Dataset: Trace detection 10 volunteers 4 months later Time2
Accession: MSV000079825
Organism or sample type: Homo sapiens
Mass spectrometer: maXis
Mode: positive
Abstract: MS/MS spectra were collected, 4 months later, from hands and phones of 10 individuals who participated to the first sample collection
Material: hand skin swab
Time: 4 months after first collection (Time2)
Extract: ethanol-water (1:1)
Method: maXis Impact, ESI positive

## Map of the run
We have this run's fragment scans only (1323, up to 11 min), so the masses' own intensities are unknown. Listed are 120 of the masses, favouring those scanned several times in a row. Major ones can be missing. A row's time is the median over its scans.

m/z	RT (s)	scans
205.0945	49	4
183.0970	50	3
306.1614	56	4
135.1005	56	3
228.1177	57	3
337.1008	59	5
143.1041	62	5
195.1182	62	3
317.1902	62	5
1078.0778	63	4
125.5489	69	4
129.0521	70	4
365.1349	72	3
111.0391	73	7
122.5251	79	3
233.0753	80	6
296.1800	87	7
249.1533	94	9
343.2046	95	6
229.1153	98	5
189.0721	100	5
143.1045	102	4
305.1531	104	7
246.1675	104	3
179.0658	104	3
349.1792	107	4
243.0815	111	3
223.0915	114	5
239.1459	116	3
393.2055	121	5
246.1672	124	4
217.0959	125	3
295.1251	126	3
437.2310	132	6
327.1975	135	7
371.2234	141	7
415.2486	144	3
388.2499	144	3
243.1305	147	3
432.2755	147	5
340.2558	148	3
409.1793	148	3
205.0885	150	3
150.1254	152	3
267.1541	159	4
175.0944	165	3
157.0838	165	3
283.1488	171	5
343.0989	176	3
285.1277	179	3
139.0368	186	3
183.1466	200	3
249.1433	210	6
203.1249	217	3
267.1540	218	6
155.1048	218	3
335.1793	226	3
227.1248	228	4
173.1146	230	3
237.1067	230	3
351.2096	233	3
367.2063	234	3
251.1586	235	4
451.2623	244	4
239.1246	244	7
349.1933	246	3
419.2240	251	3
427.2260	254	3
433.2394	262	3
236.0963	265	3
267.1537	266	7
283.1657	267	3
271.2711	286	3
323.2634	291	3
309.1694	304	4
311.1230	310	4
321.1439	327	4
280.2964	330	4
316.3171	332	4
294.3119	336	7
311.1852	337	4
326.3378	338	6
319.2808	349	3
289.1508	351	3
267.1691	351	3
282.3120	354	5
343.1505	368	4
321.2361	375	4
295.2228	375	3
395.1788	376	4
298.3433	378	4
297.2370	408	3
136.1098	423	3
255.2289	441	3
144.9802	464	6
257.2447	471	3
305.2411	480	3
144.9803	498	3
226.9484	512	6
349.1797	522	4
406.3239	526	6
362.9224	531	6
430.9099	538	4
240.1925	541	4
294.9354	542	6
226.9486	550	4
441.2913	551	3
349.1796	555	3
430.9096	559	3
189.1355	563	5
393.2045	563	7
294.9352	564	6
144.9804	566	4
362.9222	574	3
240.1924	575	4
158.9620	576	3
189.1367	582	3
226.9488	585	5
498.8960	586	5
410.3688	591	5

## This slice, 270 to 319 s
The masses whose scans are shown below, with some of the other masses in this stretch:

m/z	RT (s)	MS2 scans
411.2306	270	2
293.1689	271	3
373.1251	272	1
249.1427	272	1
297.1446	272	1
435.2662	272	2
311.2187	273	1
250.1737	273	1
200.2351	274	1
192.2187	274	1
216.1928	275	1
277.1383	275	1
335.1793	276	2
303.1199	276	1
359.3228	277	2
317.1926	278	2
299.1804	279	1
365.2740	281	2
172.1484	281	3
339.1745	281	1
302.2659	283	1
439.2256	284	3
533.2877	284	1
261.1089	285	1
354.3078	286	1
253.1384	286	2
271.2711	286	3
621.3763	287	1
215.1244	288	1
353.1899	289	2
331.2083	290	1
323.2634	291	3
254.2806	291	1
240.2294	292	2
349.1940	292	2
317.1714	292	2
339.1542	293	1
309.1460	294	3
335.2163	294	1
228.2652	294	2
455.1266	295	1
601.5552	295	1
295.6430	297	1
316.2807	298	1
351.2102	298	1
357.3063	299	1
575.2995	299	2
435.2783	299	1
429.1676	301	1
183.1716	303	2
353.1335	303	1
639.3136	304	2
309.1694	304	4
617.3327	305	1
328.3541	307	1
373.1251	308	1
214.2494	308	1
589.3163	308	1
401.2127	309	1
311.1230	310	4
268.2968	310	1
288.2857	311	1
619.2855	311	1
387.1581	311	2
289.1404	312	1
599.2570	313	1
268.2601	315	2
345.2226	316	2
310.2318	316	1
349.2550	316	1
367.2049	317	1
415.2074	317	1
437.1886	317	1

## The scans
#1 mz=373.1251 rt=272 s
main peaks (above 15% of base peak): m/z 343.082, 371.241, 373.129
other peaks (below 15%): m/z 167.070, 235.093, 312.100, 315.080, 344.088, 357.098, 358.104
Best ion formula, uncertain: C20H21O7+. A better scan would help confirm this.

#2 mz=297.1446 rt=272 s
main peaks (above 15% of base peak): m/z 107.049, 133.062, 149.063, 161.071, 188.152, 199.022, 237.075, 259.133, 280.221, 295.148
Best ion formula, uncertain: C19H21O3+. A better scan would help confirm this. Much of the strong signal is not assigned to this ion.

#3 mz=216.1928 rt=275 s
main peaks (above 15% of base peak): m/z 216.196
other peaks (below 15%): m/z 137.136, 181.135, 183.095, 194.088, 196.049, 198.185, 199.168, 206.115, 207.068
Best ion formula, uncertain: C12H26NO2+. A better scan would help confirm this.

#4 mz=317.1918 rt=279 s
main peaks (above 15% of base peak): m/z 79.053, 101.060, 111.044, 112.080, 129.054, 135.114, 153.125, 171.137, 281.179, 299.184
Best ion formula, uncertain: C16H29O6+. Another ion of the same compound would help confirm this. Much of the strong signal is not assigned to this ion.

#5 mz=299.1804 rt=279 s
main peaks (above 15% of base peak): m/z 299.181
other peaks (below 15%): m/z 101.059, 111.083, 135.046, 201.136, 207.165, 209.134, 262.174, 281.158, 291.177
Best ion formula, uncertain: C16H27O5+. A better scan would help confirm this.

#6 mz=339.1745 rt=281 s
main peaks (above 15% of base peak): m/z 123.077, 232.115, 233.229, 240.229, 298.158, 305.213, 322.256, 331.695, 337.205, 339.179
Composition C16H28NaO6+; not identified further. Another ion of the same compound would help confirm this. Much of the strong signal is not assigned to this ion.

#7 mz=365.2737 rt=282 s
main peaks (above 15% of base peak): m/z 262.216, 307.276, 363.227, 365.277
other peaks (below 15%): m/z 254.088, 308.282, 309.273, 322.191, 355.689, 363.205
Best ion formula, uncertain: C19H38N2NaO3+. A better scan would help confirm this.

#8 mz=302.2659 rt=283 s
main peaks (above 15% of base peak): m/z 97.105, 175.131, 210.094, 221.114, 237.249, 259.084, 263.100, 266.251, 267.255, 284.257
Best ion formula, uncertain: C17H36NO3+. A better scan would help confirm this. Much of the strong signal is not assigned to this ion.

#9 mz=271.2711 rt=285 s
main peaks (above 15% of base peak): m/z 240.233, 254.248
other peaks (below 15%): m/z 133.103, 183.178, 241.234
Best ion formula, uncertain: C16H35N2O+. A better scan would help confirm this. Estimated probability 0.59.
Fragment ions: m/z 240.233 C15H30NO+ (loss of CH5N); m/z 254.248 C16H32NO+ (loss of NH3)

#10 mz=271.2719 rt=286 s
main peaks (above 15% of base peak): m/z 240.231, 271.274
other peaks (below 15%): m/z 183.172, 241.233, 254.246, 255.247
Best ion formula, uncertain: C16H35N2O+. A better scan would help confirm this. Estimated probability 0.61.
Fragment ions: m/z 240.231 C15H30NO+ (loss of CH5N); m/z 254.246 C16H32NO+ (loss of NH3); m/z 271.274 precursor

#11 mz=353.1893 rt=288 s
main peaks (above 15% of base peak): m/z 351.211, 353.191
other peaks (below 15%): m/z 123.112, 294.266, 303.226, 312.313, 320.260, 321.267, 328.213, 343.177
Best ion formula, uncertain: C17H30NaO6+. Another ion of the same compound would help confirm this.

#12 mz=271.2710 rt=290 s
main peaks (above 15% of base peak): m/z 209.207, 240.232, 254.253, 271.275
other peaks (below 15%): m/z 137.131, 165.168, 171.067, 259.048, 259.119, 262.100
Best ion formula, uncertain: C16H35N2O+. A better scan would help confirm this.

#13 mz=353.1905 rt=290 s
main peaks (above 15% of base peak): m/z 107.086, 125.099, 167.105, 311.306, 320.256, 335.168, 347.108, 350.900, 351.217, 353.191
Best ion formula, uncertain: C17H30NaO6+. Another ion of the same compound would help confirm this. Much of the strong signal is not assigned to this ion.

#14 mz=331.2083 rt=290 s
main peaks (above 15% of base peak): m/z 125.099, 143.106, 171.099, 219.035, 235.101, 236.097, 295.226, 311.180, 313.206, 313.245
Best ion formula, uncertain: C17H31O6+. A better scan would help confirm this. Much of the strong signal is not assigned to this ion.

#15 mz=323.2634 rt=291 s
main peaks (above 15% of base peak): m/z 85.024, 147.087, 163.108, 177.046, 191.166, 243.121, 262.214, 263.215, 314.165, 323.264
Best ion formula, uncertain: C17H36N2NaO2+. Another ion of the same compound would help confirm this.

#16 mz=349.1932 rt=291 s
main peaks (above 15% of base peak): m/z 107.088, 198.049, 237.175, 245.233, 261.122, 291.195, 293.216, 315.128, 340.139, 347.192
Best ion formula, uncertain: C18H30NaO5+. Another ion of the same compound would help confirm this.

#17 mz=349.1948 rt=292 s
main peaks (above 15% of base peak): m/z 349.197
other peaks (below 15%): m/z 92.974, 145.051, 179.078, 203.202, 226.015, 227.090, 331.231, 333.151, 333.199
Best ion formula, uncertain: C18H30NaO5+. Another ion of the same compound would help confirm this.

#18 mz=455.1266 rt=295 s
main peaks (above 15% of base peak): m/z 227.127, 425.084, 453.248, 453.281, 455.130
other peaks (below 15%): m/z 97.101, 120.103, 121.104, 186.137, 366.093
Best ion formula, uncertain: C22H24NaO9+. Another ion of the same compound would help confirm this.

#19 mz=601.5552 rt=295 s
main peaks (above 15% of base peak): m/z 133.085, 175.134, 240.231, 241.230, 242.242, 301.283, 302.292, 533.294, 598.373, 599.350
Best ion formula, uncertain: C34H73N4O4+. A better scan would help confirm this.

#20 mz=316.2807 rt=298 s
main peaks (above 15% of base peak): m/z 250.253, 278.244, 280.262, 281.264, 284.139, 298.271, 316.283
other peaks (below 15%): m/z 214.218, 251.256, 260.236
Best ion formula, uncertain: C18H38NO3+. A better scan would help confirm this. Estimated probability 0.67.
Fragment ions: m/z 214.218 C13H28NO+; m/z 250.253 C17H32N+; m/z 280.262 C18H34NO+ (loss of 2 H2O); m/z 298.271 C18H36NO2+ (loss of H2O); m/z 316.283 precursor
Ranked candidates for C18H34O3 [M+NH4]+: FA 18:1+1O, CCCCCCCCC1OC1CCCCCCCC(=O)O: 0.10; other: 0.90

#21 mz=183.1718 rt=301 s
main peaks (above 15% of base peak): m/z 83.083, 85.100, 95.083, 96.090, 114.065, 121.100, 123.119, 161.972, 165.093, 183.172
Composition C12H23O+; not identified further. A better scan would help confirm this.

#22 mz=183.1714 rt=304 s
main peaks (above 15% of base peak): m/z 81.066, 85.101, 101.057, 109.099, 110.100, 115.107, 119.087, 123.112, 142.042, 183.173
Best ion formula, uncertain: C12H23O+. A better scan would help confirm this. Much of the strong signal is not assigned to this ion.

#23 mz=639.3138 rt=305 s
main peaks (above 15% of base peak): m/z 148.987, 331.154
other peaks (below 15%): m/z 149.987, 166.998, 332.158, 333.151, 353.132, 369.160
Composition C28H56NaO10S2+; not identified further. A better scan would help confirm this. Estimated probability 0.90.
Fragment ions: m/z 148.987 C2H6NaO4S+

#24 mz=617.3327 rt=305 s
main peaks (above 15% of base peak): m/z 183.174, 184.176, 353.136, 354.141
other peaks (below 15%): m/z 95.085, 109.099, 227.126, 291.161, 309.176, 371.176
Best ion formula, uncertain: C28H57O10S2+. A better scan would help confirm this.

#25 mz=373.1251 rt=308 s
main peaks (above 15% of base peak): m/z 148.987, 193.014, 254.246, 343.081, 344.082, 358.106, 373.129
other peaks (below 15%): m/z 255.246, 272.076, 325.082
Best ion formula, uncertain: C20H21O7+. A better scan would help confirm this.

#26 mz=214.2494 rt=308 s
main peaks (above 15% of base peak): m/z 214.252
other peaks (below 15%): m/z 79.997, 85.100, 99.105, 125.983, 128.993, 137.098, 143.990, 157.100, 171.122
Best ion formula, uncertain: C14H32N+. A better scan would help confirm this.

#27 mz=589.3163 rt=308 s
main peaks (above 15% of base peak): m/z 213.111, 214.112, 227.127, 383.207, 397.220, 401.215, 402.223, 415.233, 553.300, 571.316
Best ion formula, uncertain: C29H49O12+.
Fragment ions: m/z 213.111 C11H17O4+; m/z 227.127 C12H19O4+; m/z 383.207 C20H31O7+; m/z 397.220 C21H33O7+; m/z 401.215 C20H33O8+; m/z 415.233 C21H35O8+; m/z 553.300 C29H45O10+ (loss of 2 H2O); m/z 571.316 C29H47O11+ (loss of H2O)

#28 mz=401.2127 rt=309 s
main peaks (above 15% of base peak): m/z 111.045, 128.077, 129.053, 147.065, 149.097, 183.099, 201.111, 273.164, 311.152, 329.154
Best ion formula, uncertain: C20H33O8+. A better scan would help confirm this. Much of the strong signal is not assigned to this ion.

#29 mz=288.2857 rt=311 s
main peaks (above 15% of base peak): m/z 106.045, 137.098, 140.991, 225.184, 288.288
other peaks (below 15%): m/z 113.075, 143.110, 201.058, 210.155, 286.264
Best ion formula, uncertain: C17H38NO2+. A better scan would help confirm this. Much of the strong signal is not assigned to this ion.

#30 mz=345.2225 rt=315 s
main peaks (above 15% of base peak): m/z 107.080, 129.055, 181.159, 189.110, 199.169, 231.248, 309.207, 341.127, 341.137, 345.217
Best ion formula, uncertain: C18H33O6+. A better scan would help confirm this. Much of the strong signal is not assigned to this ion.

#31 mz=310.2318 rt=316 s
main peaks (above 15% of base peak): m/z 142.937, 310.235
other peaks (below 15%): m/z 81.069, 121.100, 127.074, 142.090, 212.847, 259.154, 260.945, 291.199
Best ion formula, uncertain: C16H33NNaO3+. Another ion of the same compound would help confirm this.

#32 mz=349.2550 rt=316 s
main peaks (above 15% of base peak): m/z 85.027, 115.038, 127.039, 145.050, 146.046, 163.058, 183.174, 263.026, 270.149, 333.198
Composition C18H37O6+; not identified further. A better scan would help confirm this. Much of the strong signal is not assigned to this ion.

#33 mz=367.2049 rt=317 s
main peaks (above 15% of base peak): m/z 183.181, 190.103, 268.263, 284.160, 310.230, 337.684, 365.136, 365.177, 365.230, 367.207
Best ion formula, uncertain: C18H32NaO6+. Another ion of the same compound would help confirm this. Much of the strong signal is not assigned to this ion.

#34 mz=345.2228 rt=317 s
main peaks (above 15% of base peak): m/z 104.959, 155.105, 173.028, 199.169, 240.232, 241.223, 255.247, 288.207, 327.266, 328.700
Best ion formula, uncertain: C18H33O6+. A better scan would help confirm this. Much of the strong signal is not assigned to this ion.

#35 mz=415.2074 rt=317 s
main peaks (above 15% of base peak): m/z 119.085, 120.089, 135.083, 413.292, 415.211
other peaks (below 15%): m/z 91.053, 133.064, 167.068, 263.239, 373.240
Best ion formula, uncertain: C24H31O6+. A better scan would help confirm this. Estimated probability 0.81.
Fragment ions: m/z 91.053 C7H7+; m/z 119.085 C9H11+; m/z 133.064 C9H9O+; m/z 415.211 precursor

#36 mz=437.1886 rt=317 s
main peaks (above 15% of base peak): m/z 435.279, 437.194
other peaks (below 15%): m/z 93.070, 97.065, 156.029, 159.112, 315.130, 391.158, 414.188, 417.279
Best ion formula, uncertain: C24H30NaO6+. Another ion of the same compound would help confirm this.

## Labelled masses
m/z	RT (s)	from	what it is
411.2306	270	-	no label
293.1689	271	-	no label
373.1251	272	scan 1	tentatively C20H21O7+
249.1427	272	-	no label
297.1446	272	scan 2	tentatively C19H21O3+ (the spectrum may be mixed)
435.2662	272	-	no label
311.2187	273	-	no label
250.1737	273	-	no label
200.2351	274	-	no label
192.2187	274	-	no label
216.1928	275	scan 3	tentatively C12H26NO2+
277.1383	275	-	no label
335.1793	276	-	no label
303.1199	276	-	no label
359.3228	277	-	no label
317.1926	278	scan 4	tentatively C16H29O6+ (the spectrum may be mixed)
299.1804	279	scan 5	tentatively C16H27O5+
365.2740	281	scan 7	tentatively C19H38N2NaO3+
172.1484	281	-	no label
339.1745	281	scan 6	probably C16H28NaO6+ (the spectrum may be mixed)
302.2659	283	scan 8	tentatively C17H36NO3+ (the spectrum may be mixed)
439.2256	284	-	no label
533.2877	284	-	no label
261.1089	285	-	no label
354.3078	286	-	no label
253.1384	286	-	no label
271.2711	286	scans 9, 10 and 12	tentatively C16H35N2O+
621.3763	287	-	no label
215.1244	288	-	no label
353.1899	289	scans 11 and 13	tentatively C17H30NaO6+
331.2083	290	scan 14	tentatively C17H31O6+ (the spectrum may be mixed)
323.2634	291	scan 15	tentatively C17H36N2NaO2+
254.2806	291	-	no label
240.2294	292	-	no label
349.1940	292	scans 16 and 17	tentatively C18H30NaO5+
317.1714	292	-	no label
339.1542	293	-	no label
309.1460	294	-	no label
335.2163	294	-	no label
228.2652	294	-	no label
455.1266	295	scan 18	tentatively C22H24NaO9+
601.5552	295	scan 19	tentatively C34H73N4O4+
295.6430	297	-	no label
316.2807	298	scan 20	tentatively C18H38NO3+
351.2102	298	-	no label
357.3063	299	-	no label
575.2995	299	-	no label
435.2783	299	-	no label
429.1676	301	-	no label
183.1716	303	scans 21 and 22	probably C12H23O+
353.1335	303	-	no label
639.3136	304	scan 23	probably C28H56NaO10S2+
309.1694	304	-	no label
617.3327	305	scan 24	tentatively C28H57O10S2+
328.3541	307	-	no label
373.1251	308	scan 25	tentatively C20H21O7+
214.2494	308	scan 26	tentatively C14H32N+
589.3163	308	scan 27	tentatively C29H49O12+
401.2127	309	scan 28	tentatively C20H33O8+ (the spectrum may be mixed)
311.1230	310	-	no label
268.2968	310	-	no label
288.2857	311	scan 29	tentatively C17H38NO2+ (the spectrum may be mixed)
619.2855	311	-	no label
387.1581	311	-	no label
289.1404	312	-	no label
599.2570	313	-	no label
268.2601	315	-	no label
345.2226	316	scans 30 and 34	tentatively C18H33O6+ (the spectrum may be mixed)
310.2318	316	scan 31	tentatively C16H33NNaO3+
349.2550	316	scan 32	probably C18H37O6+ (the spectrum may be mixed)
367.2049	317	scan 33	tentatively C18H32NaO6+ (the spectrum may be mixed)
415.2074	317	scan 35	tentatively C24H31O6+
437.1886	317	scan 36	tentatively C24H30NaO6+